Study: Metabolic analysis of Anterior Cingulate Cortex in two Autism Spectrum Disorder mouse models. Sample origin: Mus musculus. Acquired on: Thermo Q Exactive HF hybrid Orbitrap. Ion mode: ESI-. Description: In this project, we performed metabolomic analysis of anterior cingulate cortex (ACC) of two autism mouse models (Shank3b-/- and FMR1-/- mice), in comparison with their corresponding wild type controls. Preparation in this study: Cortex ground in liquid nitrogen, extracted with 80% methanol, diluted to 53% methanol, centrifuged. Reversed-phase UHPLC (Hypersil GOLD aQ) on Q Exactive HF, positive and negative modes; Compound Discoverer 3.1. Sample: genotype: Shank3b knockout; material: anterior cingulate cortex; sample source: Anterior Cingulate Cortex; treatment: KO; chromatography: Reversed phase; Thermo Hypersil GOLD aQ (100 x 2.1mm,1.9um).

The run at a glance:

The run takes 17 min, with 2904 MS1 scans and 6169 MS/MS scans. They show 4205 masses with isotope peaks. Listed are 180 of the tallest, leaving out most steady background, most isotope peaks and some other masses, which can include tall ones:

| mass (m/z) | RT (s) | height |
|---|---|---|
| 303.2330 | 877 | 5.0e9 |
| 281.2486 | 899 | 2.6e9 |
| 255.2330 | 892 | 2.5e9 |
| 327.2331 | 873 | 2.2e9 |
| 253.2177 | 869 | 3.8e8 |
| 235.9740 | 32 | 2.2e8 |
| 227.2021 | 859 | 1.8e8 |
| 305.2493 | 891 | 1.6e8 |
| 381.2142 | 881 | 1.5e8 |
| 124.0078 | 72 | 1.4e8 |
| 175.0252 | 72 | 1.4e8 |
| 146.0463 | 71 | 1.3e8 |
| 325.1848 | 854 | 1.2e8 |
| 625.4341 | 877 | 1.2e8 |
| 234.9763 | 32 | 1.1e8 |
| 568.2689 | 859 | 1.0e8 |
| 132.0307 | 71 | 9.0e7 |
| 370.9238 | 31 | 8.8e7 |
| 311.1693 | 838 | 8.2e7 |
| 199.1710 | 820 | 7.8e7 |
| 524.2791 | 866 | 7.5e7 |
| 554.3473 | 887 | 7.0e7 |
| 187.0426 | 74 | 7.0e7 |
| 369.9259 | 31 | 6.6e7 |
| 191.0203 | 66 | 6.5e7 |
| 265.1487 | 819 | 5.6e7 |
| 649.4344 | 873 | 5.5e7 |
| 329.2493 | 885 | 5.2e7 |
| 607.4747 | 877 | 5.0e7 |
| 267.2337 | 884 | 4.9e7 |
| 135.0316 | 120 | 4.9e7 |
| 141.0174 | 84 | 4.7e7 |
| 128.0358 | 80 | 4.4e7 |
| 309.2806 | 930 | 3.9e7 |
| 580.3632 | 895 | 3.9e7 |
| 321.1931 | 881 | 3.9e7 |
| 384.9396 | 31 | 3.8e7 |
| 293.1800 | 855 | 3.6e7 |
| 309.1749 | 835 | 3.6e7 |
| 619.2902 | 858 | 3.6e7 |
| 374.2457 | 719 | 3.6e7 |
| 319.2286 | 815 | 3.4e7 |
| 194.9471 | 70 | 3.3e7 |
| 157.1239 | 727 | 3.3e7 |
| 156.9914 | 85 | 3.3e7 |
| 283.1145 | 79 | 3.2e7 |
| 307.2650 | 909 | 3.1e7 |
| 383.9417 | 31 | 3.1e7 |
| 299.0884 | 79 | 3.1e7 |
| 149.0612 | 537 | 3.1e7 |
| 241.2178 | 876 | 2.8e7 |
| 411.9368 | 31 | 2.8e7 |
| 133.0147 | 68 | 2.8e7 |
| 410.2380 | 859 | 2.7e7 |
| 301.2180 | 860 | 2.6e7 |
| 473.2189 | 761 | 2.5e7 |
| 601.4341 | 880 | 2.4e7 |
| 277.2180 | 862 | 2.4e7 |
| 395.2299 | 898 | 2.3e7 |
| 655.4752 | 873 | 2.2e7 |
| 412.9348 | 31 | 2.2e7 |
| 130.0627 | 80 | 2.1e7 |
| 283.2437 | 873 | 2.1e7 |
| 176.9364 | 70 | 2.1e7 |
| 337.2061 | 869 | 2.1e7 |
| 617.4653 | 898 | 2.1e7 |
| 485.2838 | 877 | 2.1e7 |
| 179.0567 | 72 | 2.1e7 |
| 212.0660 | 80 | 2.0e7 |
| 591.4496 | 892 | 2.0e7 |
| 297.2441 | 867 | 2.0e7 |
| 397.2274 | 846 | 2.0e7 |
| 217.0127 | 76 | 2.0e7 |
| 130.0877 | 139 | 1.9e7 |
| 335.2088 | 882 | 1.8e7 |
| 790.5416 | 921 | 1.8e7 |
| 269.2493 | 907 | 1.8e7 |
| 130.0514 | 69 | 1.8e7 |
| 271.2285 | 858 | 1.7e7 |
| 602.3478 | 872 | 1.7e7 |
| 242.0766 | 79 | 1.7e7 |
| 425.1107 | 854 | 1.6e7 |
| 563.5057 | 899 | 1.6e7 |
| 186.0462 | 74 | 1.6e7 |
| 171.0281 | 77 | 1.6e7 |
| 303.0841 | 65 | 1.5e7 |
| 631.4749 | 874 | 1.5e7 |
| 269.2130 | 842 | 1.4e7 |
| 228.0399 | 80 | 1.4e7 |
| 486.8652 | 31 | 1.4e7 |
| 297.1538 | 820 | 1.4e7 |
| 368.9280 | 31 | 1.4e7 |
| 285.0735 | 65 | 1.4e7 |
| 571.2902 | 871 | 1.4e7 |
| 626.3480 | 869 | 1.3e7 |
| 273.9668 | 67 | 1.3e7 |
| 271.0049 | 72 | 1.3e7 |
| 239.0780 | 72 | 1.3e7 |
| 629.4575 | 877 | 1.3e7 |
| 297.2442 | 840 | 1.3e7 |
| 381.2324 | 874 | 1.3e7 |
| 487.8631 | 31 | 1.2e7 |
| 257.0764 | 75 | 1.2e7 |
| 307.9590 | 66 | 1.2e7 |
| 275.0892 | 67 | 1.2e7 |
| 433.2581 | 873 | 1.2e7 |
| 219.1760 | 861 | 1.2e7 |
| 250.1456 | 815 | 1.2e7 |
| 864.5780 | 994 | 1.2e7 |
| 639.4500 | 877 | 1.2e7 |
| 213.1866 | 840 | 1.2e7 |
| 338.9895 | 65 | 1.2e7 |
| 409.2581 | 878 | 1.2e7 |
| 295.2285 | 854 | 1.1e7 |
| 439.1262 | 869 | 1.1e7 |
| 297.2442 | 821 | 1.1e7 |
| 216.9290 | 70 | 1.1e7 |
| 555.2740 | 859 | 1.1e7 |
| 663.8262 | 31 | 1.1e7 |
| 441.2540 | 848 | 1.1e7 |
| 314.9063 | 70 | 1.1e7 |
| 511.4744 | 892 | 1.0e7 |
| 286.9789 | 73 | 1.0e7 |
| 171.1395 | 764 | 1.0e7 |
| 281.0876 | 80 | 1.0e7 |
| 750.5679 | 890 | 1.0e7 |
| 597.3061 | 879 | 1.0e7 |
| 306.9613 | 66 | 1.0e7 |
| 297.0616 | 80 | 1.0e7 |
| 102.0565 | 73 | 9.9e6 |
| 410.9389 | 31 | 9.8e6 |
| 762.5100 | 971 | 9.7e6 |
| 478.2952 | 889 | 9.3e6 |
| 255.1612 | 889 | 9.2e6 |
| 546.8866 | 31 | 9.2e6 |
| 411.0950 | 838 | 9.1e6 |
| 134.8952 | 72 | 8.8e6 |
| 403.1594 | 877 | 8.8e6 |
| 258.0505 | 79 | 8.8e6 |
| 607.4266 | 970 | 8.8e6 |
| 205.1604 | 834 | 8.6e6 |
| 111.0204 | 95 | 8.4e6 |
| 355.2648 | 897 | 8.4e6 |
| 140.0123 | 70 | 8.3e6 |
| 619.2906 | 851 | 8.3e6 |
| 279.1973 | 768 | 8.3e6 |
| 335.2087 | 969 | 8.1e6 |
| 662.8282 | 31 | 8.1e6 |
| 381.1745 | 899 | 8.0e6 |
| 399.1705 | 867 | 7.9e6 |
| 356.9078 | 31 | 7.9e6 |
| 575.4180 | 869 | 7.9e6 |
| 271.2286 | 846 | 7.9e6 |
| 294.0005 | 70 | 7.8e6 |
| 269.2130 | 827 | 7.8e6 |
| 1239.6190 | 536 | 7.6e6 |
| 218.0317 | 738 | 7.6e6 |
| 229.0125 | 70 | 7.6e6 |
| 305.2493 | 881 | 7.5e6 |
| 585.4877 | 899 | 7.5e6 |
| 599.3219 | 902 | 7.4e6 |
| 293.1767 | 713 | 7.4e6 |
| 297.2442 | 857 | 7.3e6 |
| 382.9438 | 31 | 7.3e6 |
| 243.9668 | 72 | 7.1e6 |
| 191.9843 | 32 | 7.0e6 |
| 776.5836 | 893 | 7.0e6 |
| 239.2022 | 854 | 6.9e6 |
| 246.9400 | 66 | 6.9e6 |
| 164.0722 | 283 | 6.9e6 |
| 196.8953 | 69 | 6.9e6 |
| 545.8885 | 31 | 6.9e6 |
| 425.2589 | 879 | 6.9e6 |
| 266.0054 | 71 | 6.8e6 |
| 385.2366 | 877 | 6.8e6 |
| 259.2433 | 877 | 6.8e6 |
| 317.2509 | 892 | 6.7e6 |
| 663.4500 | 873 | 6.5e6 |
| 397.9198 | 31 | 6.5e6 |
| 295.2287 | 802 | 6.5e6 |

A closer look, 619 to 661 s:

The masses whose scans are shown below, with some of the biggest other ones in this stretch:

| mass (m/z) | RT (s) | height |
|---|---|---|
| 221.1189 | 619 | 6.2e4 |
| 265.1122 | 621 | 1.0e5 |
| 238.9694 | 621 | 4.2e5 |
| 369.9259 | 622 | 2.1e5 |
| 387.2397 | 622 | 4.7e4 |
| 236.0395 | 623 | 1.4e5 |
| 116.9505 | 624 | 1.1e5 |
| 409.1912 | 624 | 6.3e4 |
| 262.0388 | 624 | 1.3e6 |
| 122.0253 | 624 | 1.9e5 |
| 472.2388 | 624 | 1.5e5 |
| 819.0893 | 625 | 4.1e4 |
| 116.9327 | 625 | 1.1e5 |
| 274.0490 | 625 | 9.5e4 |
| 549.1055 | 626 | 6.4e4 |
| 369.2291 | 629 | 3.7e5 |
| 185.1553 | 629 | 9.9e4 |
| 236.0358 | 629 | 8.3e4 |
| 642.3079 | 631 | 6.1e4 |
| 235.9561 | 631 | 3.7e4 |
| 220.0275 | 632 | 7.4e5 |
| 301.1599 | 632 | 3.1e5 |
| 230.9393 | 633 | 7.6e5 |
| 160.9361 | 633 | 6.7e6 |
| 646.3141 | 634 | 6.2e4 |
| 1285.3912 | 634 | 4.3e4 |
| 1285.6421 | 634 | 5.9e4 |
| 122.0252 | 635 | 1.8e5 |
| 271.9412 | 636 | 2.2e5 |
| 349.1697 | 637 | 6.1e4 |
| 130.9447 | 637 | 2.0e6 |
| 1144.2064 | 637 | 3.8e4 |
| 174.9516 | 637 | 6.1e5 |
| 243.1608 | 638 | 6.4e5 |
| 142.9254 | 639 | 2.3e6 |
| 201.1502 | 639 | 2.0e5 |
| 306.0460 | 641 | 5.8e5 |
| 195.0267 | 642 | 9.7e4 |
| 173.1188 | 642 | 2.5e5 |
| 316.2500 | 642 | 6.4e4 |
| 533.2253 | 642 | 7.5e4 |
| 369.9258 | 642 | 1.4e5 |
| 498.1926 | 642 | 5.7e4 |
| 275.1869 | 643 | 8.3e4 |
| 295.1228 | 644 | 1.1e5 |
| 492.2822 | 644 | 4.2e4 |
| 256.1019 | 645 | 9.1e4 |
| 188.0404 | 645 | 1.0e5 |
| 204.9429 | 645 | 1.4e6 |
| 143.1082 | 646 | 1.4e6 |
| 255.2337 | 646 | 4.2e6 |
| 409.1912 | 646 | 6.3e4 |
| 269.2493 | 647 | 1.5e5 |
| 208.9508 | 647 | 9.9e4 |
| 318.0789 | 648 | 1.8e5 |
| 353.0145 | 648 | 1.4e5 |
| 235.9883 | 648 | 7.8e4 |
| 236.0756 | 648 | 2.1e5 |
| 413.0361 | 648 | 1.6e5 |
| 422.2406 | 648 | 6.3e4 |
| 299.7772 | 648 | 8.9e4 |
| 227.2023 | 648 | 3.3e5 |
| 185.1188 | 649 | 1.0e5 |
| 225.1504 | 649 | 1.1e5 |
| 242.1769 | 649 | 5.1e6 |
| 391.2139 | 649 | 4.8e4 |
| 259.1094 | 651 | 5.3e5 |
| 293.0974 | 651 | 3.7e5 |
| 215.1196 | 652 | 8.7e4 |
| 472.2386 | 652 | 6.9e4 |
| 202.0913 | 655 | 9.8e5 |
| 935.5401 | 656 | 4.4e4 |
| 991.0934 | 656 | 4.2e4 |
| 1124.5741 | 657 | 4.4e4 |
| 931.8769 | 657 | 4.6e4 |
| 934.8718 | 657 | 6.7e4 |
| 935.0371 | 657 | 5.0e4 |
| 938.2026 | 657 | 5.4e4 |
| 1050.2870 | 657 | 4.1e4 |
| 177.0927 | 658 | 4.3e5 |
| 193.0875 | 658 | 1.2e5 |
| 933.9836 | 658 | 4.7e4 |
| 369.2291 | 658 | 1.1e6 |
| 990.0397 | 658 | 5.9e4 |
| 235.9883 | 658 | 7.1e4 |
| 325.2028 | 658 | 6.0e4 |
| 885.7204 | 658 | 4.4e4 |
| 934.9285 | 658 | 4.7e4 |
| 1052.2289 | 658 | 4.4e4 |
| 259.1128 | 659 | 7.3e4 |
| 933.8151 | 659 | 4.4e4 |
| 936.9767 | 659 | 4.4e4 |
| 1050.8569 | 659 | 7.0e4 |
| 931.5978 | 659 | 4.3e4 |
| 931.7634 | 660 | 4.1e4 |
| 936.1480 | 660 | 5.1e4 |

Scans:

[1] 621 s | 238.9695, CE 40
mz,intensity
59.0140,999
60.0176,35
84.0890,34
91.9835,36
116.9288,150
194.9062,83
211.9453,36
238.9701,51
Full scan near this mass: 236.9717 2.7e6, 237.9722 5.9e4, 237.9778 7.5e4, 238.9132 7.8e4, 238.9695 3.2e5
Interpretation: Candidate ion formulas, none certain: C9H4ClN2O2S- 0.23; C6H7O6S2- 0.12.

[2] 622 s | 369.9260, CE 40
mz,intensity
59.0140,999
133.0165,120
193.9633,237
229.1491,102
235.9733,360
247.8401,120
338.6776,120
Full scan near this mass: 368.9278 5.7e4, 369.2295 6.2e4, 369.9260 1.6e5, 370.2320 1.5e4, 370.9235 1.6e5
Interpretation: Likely inorganic or metal-containing ion.

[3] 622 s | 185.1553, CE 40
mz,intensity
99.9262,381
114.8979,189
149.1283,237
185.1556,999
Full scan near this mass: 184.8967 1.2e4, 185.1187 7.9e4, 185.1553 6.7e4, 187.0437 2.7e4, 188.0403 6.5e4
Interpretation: The ion is C11H21O2-. The spectrum may be mixed.

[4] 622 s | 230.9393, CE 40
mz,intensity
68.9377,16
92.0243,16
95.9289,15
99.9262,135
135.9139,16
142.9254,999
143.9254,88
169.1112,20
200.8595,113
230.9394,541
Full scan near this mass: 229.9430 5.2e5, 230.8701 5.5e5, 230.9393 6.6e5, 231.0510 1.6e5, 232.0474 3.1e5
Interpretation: Likely inorganic or metal-containing ion. The spectrum may be mixed.

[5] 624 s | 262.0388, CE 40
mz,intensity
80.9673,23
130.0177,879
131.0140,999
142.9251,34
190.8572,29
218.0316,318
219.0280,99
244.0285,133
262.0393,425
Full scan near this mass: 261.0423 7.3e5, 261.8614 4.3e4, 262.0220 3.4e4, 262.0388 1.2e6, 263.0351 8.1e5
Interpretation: Likely metal adduct ion.

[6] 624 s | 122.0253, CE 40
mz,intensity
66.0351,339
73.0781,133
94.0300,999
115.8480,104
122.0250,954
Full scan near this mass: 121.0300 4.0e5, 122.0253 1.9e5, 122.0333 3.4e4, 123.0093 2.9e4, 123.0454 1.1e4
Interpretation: Ion C6H4NO2-, likely [M-H]- of C6H5NO2; structure open.
Candidates for C6H5NO2 [M-H]-, with the chance of each:
- 0.07 3-Hydroxyisonicotinaldehyde, O=Cc1ccncc1O
- 0.05 4-oxo-1H-pyridine-2-carbaldehyde, O=Cc1cc(=O)cc[nH]1
- 0.04 1-ethenylpyrrole-2,3-dione, C=CN1C=CC(=O)C1=O
- 0.84 something else
Peak formulas, by exact mass:
- m/z 122.0250 C6H4NO2- (precursor)
- m/z 94.0300 C5H4NO- (loss of CO)
- m/z 66.0351 C4H4N- (loss of C2O2)

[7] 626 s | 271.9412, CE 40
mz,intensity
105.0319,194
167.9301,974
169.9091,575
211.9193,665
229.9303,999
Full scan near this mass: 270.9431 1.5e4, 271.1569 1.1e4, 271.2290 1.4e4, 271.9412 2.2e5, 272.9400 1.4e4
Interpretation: Likely inorganic or metal-containing ion.

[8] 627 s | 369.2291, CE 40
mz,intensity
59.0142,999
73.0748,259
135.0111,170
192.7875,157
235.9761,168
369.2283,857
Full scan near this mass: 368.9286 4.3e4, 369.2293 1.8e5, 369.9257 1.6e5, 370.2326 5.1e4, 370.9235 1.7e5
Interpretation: Tentative composition C20H33O6-. The spectrum may be mixed.
Peak formulas, by exact mass:
- m/z 369.2283 C20H33O6- (precursor)
- m/z 59.0142 C2H3O2-

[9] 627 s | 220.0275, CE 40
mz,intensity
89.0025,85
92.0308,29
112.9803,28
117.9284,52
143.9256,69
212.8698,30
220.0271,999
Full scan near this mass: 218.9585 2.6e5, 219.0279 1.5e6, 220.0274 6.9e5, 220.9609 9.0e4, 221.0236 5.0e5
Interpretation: Likely inorganic or metal-containing ion.

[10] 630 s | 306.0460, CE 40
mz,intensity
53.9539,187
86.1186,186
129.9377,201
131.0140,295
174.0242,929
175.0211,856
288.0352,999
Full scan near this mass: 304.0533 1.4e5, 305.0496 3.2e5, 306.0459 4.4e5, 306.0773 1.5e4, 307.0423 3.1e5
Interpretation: Candidate ion formulas, none certain: C14H10ClFN3O2- 0.36. Neutral losses: H2O to 288.0352.

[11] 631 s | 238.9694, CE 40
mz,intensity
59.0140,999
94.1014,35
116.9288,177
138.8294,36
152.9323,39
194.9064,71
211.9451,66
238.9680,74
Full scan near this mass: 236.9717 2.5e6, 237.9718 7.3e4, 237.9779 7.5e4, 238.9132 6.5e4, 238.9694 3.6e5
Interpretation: Candidate ion formulas, none certain: C6H7O6S2- 0.35.

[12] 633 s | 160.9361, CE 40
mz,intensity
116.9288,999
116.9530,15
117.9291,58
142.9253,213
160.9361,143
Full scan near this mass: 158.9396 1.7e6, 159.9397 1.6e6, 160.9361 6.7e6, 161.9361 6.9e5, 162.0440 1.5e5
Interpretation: Likely inorganic or metal-containing ion.

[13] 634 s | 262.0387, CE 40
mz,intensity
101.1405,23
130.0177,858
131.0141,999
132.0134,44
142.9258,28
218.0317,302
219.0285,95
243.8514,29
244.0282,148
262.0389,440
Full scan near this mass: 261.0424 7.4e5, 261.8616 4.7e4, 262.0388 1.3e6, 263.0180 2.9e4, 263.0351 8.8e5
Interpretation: Likely metal adduct ion.

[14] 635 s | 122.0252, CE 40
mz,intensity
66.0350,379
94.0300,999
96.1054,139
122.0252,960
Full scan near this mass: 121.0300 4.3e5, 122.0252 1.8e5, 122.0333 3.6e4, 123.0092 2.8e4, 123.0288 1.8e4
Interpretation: Ion C6H4NO2-, likely [M-H]- of C6H5NO2; structure open.
Candidates for C6H5NO2 [M-H]-, with the chance of each:
- 0.11 3-Hydroxyisonicotinaldehyde, O=Cc1ccncc1O
- 0.06 2-methylpyridine-3,4-dione, CC1=NC=CC(=O)C1=O
- 0.05 1-ethenylpyrrole-2,3-dione, C=CN1C=CC(=O)C1=O
- 0.03 5-hydroxypyridine-2-carbaldehyde, O=Cc1ccc(O)cn1
- 0.75 something else
Peak formulas, by exact mass:
- m/z 122.0252 C6H4NO2- (precursor)
- m/z 94.0300 C5H4NO- (loss of CO)
- m/z 66.0350 C4H4N- (loss of C2O2)

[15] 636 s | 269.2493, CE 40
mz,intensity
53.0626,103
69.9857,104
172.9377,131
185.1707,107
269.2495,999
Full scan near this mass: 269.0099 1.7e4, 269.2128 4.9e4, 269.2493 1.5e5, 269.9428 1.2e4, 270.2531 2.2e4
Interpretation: The ion is C17H33O2-.

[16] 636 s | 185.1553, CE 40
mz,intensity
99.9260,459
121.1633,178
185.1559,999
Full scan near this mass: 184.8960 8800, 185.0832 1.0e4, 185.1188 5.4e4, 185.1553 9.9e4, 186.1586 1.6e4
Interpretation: The ion is C11H21O2-. This scan alone may not settle the call.

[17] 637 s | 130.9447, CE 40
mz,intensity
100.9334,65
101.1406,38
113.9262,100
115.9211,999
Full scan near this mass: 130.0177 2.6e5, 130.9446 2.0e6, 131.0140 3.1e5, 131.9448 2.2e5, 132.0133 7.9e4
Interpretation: Likely inorganic or metal-containing ion.

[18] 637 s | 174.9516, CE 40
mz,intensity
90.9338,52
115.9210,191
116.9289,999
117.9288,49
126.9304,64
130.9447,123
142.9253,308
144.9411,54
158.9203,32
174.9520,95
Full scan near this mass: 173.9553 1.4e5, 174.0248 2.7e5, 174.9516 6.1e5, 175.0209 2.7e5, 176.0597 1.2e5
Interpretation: Likely inorganic or metal-containing ion.

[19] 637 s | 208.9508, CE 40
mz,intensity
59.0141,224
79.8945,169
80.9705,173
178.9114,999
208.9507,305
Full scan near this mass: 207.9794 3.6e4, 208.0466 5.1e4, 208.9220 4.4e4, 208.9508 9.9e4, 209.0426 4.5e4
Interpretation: Likely inorganic or metal-containing ion. The spectrum may be mixed.

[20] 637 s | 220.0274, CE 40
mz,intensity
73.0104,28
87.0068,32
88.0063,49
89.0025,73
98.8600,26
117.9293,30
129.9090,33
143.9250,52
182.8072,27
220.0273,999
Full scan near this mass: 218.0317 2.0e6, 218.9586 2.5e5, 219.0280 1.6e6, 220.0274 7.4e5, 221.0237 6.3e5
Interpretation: Likely inorganic or metal-containing ion. This scan alone may not settle the call.

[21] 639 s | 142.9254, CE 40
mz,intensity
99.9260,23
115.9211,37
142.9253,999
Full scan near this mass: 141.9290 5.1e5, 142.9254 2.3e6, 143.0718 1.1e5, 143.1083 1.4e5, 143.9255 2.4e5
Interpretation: Tentative composition C3BrN2-.

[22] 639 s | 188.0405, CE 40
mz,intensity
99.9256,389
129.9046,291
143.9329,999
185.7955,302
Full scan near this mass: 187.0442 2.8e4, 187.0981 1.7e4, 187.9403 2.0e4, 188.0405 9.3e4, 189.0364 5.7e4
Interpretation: Likely inorganic or metal-containing ion.

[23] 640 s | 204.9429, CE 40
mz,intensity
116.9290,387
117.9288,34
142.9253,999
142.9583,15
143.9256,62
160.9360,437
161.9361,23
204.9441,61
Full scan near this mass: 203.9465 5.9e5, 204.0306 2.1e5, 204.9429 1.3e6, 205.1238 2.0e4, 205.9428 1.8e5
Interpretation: Likely inorganic or metal-containing ion.

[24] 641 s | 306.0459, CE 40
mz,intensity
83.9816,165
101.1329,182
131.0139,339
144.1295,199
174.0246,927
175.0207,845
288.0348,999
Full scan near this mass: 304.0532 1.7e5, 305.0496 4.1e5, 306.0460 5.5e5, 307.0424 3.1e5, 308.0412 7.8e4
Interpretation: Candidate ion formulas, none certain: C14H10ClFN3O2- 0.37; C13H10FN3O3P- 0.14. Neutral losses: H2O to 288.0348.

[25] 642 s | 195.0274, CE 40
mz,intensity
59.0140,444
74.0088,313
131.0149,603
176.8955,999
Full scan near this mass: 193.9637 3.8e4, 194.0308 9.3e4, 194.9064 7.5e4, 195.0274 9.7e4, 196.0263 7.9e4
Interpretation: Likely inorganic or metal-containing ion. This scan alone may not settle the call.

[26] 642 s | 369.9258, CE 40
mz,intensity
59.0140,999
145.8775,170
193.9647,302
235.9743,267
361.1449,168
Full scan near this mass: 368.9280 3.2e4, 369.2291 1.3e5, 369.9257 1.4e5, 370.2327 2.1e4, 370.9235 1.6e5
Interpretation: Likely inorganic or metal-containing ion. This scan alone may not settle the call. The spectrum may be mixed.

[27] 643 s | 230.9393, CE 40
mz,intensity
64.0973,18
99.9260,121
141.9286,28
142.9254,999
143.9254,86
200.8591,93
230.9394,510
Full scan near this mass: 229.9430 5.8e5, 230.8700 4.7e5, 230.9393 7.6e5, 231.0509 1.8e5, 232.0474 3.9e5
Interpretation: Likely inorganic or metal-containing ion.

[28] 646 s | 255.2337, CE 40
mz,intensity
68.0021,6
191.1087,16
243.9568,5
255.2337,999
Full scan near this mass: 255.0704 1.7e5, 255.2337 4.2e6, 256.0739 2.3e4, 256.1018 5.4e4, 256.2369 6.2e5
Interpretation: Tentative composition C16H31O2-.

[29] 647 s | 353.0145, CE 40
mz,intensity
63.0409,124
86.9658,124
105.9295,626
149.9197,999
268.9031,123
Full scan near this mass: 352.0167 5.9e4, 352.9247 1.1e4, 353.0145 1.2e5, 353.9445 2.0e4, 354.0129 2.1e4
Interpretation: Likely inorganic or metal-containing ion.

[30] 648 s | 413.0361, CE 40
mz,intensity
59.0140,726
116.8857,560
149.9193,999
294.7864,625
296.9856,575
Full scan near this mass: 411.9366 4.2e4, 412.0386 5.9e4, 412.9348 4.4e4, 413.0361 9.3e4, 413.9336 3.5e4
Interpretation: Likely inorganic or metal-containing ion.

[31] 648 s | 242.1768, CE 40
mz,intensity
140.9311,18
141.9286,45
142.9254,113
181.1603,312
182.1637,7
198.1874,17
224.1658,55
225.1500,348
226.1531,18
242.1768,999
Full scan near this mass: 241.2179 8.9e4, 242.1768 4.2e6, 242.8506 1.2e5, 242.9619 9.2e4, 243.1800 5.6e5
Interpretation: Ion C13H24NO3-, likely [M-H]- of C13H25NO3; structure open.
Candidates for C13H25NO3 [M-H]-, with the chance of each:
- 0.17 13-amino-13-oxotridecanoic acid, NC(=O)CCCCCCCCCCCC(=O)O (in silico)
- 0.83 something else
Peak formulas, by exact mass:
- m/z 242.1768 C13H24NO3- (precursor)
- m/z 225.1500 C13H21O3- (loss of NH3)
- m/z 224.1658 C13H22NO2- (loss of H2O)
- m/z 198.1874 C12H24NO- (loss of CO2)
- m/z 181.1603 C12H21O- (loss of CH3NO2)

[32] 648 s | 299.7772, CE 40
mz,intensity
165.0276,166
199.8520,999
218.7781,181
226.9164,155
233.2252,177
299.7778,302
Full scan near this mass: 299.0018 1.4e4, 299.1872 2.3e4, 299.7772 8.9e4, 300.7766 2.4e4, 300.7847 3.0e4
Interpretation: Likely inorganic or metal-containing ion.

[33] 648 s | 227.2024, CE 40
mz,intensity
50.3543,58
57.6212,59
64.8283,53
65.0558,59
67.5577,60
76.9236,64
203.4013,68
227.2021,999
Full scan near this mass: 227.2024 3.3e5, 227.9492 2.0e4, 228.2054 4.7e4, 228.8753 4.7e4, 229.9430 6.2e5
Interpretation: Tentative composition C14H27O2-. This scan alone may not settle the call.

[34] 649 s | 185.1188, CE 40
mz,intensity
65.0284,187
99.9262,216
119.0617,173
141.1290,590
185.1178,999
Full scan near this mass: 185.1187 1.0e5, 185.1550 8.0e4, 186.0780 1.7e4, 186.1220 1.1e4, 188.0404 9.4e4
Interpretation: Ion C10H17O3-, likely [M-H]- of C10H18O3; structure open.
Candidates for C10H18O3 [M-H]-, with the chance of each:
- 0.33 3-oxodecanoic acid, CCCCCCCC(=O)CC(=O)O
- 0.06 10-oxocapric acid, O=CCCCCCCCCC(=O)O
- 0.61 something else
Peak formulas, by exact mass:
- m/z 185.1178 C10H17O3- (precursor)
- m/z 141.1290 C9H17O- (loss of CO2)

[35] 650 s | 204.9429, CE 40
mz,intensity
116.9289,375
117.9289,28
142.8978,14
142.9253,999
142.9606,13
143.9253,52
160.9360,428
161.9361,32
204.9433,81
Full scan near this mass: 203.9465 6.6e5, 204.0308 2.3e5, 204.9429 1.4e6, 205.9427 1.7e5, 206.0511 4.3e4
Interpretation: Likely inorganic or metal-containing ion.

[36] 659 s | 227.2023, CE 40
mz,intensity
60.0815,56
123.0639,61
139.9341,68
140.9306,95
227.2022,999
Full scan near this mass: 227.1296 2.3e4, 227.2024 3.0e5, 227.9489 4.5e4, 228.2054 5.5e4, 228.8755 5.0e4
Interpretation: The ion is C14H27O2-.

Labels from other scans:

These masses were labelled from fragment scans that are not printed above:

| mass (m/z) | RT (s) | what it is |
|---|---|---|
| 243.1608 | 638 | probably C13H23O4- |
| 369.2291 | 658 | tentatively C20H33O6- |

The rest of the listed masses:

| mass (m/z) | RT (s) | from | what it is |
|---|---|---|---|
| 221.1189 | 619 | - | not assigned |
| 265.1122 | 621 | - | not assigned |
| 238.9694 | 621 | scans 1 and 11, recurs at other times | not assigned (perhaps background, or a peak's tail) |
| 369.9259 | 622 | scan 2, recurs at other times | probably an inorganic or metal-containing ion (perhaps background, or a peak's tail) |
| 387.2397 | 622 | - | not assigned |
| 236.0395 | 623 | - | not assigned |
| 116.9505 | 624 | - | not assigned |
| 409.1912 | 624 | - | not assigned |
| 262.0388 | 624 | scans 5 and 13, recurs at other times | probably a metal adduct ion (perhaps background, or a peak's tail) |
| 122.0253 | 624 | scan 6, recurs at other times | probably C6H5NO2 [M-H]- (perhaps background, or a peak's tail) |
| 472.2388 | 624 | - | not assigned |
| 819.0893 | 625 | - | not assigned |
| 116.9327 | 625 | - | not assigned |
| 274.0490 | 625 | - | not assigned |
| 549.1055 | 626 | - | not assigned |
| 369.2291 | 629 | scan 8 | tentatively C20H33O6- (the spectrum may be mixed) |
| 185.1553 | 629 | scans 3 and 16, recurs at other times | probably C11H21O2- (the spectrum may be mixed) (perhaps background, or a peak's tail) |
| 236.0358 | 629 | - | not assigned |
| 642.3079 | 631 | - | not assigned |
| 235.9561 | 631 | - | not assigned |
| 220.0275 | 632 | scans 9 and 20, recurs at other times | probably an inorganic or metal-containing ion (perhaps background, or a peak's tail) |
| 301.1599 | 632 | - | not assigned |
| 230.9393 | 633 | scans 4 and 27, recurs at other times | probably an inorganic or metal-containing ion (perhaps background, or a peak's tail) |
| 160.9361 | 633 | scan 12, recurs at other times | probably an inorganic or metal-containing ion (perhaps background, or a peak's tail) |
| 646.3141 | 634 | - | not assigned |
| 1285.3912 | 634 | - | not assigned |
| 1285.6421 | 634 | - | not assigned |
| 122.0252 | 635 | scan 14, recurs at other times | probably C6H5NO2 [M-H]- (perhaps background, or a peak's tail) |
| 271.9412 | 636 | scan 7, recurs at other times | probably an inorganic or metal-containing ion (perhaps background, or a peak's tail) |
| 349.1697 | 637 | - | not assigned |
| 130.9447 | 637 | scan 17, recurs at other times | probably an inorganic or metal-containing ion (perhaps background, or a peak's tail) |
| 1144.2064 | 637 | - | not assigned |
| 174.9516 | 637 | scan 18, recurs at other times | probably an inorganic or metal-containing ion (perhaps background, or a peak's tail) |
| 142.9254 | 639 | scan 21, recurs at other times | tentatively C3BrN2- (perhaps background, or a peak's tail) |
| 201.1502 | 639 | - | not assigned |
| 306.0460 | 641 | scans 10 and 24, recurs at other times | not assigned (perhaps background, or a peak's tail) |
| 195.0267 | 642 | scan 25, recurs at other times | probably an inorganic or metal-containing ion (perhaps background, or a peak's tail) |
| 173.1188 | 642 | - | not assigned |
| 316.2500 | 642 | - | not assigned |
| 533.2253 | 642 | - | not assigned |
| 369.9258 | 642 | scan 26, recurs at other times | probably an inorganic or metal-containing ion (perhaps background, or a peak's tail) |
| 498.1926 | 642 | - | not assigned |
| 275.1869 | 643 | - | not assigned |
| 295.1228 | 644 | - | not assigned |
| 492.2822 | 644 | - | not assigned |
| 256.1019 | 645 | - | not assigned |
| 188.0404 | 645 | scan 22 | probably an inorganic or metal-containing ion |
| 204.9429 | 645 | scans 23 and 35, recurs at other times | probably an inorganic or metal-containing ion (perhaps background, or a peak's tail) |
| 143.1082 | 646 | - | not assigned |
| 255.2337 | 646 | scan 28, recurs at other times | tentatively C16H31O2- (perhaps background, or a peak's tail) |
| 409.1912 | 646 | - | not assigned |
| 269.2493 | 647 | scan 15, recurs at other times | probably C17H33O2- (perhaps background, or a peak's tail) |
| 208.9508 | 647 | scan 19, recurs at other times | probably an inorganic or metal-containing ion (perhaps background, or a peak's tail) |
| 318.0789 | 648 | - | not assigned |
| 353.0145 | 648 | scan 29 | probably an inorganic or metal-containing ion |
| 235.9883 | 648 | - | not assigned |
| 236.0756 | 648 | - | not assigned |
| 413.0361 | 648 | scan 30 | probably an inorganic or metal-containing ion |
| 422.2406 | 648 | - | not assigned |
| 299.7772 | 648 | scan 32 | probably an inorganic or metal-containing ion |
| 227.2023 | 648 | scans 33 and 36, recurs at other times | tentatively C14H27O2- (perhaps background, or a peak's tail) |
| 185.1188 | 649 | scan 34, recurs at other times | probably C10H18O3 [M-H]- (perhaps background, or a peak's tail) |
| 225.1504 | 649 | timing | probably an in-source fragment of the molecule that gives 242.1769 (C13H25NO3) |
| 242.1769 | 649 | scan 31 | probably C13H25NO3 [M-H]- |
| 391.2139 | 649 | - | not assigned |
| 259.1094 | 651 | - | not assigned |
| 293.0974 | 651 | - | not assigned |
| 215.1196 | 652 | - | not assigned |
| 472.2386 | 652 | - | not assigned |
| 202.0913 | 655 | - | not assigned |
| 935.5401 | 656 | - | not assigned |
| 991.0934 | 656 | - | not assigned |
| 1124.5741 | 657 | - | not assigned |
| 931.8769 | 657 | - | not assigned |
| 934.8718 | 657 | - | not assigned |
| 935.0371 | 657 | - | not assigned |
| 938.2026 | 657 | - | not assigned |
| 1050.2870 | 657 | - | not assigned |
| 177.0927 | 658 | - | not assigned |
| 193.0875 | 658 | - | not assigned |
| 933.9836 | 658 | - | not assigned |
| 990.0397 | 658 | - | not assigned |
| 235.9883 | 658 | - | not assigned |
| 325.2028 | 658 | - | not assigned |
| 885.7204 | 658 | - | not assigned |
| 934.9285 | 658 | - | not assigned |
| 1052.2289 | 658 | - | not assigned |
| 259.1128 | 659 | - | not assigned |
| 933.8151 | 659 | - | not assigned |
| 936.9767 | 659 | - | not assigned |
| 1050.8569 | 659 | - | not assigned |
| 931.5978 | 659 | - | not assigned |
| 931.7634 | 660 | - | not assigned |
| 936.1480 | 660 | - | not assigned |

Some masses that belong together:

- At 649 s, 2 masses probably come from one molecule, C13H25NO3: 242.1769 [M-H]- and 225.1504 fragment.